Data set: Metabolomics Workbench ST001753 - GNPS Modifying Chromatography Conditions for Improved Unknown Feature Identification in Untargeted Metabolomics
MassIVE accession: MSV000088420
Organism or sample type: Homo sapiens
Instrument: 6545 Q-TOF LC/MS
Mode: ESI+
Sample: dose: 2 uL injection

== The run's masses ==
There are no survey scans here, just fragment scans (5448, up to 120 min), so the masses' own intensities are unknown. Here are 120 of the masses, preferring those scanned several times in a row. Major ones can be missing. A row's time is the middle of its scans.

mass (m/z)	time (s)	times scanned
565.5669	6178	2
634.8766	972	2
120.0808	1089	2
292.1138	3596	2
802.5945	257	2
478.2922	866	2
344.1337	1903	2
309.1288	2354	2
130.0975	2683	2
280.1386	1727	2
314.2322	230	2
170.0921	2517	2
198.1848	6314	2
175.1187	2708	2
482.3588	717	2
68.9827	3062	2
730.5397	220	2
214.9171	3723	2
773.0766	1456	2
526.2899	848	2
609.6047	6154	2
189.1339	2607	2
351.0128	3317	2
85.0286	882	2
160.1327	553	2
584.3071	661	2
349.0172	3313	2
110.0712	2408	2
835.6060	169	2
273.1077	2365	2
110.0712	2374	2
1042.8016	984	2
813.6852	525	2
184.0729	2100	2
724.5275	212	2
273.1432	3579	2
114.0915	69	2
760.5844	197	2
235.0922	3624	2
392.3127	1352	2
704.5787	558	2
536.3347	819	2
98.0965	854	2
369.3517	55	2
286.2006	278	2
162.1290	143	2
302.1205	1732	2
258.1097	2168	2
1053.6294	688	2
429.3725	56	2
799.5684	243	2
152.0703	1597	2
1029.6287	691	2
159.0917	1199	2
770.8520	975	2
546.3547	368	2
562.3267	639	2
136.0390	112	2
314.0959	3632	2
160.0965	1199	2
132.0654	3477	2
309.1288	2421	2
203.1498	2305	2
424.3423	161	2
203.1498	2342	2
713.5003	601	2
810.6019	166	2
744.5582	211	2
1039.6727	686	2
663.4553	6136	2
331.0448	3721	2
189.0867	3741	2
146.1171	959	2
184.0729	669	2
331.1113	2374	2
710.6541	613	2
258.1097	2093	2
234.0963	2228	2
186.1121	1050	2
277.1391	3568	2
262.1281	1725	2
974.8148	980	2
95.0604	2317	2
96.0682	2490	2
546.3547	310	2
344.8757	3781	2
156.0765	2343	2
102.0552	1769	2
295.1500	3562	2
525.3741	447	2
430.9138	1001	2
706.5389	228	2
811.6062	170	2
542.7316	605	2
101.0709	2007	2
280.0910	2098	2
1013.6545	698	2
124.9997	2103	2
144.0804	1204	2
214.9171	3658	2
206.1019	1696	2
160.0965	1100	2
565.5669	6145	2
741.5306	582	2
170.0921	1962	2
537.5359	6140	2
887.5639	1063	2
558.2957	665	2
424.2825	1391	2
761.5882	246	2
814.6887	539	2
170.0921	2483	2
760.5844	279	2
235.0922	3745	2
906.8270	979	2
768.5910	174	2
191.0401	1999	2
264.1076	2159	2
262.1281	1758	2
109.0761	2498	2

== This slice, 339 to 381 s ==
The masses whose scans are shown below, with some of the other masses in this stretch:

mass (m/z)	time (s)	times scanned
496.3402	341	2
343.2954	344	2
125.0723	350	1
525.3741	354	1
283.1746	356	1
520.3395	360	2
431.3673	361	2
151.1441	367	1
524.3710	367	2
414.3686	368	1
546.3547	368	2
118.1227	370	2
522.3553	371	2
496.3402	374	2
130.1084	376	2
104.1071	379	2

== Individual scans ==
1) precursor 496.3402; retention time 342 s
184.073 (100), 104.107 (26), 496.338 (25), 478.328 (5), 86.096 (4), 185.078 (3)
LPC 16:0, C24H50NO7P, [M+H]+; lysophosphatidylcholine by its class-specific fragments.

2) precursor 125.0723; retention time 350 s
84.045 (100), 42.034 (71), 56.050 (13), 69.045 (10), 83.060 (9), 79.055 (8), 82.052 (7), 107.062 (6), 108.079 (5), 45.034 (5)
The ion is C6H9N2O+.

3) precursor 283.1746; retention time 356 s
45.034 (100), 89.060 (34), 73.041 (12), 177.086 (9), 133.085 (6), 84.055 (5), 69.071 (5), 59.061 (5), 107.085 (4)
Hexaethylene glycol, OCCOCCOCCOCCOCCOCCO or a close isomer (C12H26O7, [M+H]+). Likely class: Organooxygen compounds.
Structure candidates for C12H26O7 [M+H]+, most likely first:
- Hexaethylene glycol, OCCOCCOCCOCCOCCOCCO: 47%
- something else: 53%

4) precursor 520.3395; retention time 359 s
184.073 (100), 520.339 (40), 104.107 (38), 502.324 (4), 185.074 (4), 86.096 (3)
[M+H]+ of LPC 18:2, C26H50NO7P (rule-based lipid annotation).

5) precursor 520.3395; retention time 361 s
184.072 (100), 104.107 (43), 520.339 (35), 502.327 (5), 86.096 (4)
Fragments: 184.072 C5H15NO4P+, 104.107 C5H14NO+. Level 3: LPC 18:2 | C26H50NO7P | [M+H]+. Double-bond position and branching are not determined.

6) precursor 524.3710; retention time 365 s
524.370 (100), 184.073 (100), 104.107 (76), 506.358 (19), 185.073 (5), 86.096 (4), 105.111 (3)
Fragments are those of a lysophosphatidylcholine. Mass fits LPC 18:0, C26H54NO7P, as [M+H]+. The spectrum gives chain length, not branching or attachment site.

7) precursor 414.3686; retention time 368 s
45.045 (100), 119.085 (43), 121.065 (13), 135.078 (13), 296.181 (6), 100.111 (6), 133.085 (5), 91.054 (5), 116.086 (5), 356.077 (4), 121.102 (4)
Small ions: 121.065 C8H9O+, 119.085 C9H11+, 100.111 C6H14N+, 91.054 C7H7+. Ranked ion formulas (unconfirmed): C23H48N3O3+ 0.57. If right, neutral C23H47N3O3, [M+H]+. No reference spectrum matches.

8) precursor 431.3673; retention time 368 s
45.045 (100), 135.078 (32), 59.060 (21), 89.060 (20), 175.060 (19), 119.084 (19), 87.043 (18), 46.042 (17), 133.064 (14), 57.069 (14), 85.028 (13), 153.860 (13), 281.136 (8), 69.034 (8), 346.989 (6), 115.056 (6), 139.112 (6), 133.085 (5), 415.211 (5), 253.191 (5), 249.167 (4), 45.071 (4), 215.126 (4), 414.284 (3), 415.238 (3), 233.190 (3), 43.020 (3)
Small ions: 89.060 C4H9O2+, 87.043 C4H7O2+, 85.028 C4H5O2+, 59.060 C2H7N2+, 57.069 C4H9+. No confident formula. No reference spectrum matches.

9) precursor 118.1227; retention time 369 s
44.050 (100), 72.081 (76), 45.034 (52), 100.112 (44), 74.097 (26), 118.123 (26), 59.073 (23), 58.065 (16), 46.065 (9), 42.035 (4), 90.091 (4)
Assigned ions: 72.081 C4H10N+, 44.050 C2H6N+. Putatively N,N-Diethylethanolamine (C6H15NO, [M+H]+): CCN(CC)CCO. Class: Organonitrogen compounds.

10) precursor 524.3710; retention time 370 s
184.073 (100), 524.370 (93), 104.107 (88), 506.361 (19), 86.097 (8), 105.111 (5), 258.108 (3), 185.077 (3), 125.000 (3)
Fragment formulas: 184.073 C5H15NO4P+, 104.107 C5H14NO+. Fragments are those of a lysophosphatidylcholine. Mass fits LPC 18:0, C26H54NO7P, as [M+H]+. Branching and the place of the chain on the backbone are not determined.

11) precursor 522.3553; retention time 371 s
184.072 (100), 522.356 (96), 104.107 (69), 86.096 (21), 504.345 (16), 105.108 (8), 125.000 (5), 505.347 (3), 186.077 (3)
Assigned ions: 504.345 C26H51NO6P+, 184.072 C5H15NO4P+, 104.107 C5H14NO+, 86.096 C5H12N+. lysophosphatidylcholine; LPC 18:1; C26H52NO7P; [M+H]+. Double-bond position and branching are not determined.

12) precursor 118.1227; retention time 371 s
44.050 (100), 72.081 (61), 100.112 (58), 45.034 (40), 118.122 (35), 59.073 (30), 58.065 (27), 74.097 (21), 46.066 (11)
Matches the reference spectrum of N,N-Diethylethanolamine. Formula C6H15NO, ion [M+H]+, structure C(O)CN(CC)CC. Compound class: Organic nitrogen compounds / Organonitrogen compounds.

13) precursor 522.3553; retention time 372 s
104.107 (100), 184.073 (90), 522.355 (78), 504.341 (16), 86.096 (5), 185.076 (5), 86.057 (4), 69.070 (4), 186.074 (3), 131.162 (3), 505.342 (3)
Fragments: 184.073 C5H15NO4P+, 104.107 C5H14NO+. Fragments are those of a lysophosphatidylcholine. Mass fits LPC 18:1, C26H52NO7P, as [M+H]+.

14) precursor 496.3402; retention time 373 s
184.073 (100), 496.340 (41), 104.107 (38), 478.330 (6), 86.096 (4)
Level 3: LPC 16:0 | C24H50NO7P | [M+H]+.

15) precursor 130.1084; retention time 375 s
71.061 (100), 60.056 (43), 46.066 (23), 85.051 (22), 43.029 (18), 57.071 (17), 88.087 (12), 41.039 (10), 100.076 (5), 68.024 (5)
Likely formula C4H11N5 ([M+H]+, ion C4H12N5+). Likely class: Organonitrogen compounds.

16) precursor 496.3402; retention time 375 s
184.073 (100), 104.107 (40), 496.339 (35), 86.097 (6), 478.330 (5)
Fragments are those of a lysophosphatidylcholine. Mass fits LPC 16:0, C24H50NO7P, as [M+H]+.

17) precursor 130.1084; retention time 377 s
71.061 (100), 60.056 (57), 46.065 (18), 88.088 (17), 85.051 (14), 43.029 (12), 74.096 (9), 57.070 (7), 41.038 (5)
Likely formula C4H11N5 ([M+H]+, ion C4H12N5+). Likely class: Organonitrogen compounds.

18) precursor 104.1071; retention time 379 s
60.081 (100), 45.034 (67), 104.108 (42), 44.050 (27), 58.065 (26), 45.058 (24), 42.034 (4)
Putatively Choline (C5H14NO, [M]+): C[N+](C)(C)CCO. Compound class: Organic nitrogen compounds > Organonitrogen compounds.

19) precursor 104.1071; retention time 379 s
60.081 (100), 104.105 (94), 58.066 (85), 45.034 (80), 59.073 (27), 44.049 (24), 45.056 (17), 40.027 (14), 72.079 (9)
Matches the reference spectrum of Choline. Formula C5H14NO, ion [M]+, structure C[N+](C)(C)CCO. Class: Organic nitrogen compounds / Organonitrogen compounds.

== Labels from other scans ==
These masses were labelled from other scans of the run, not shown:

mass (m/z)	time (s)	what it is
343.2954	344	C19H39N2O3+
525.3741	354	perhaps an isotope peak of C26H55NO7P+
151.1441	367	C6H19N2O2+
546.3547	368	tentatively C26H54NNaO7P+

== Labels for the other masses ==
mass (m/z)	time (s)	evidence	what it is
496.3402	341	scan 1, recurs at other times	LPC 16:0, C24H50NO7P [M+H]+ (perhaps background, or a peak's tail)
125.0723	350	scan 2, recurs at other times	C6H9N2O+ (perhaps background, or a peak's tail)
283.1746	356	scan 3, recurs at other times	Hexaethylene glycol or an isomer, C12H26O7 [M+H]+, usually a lab contaminant (perhaps background, or a peak's tail)
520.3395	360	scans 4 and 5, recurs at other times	LPC 18:2, C26H50NO7P [M+H]+ (perhaps background, or a peak's tail)
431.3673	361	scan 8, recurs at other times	unknown (perhaps background, or a peak's tail)
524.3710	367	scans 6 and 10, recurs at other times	LPC 18:0, C26H54NO7P [M+H]+ (perhaps background, or a peak's tail)
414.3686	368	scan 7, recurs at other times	unknown (perhaps background, or a peak's tail)
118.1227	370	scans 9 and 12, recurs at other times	putatively N,N-Diethylethanolamine, C6H15NO [M+H]+, usually a lab contaminant (perhaps background, or a peak's tail)
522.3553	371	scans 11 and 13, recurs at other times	LPC 18:1, C26H52NO7P [M+H]+ (perhaps background, or a peak's tail)
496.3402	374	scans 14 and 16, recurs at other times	LPC 16:0, C24H50NO7P [M+H]+ (perhaps background, or a peak's tail)
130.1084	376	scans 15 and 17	probably C4H11N5 [M+H]+
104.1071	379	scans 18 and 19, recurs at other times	putatively Choline, C5H14NO [M]+ (perhaps background, or a peak's tail)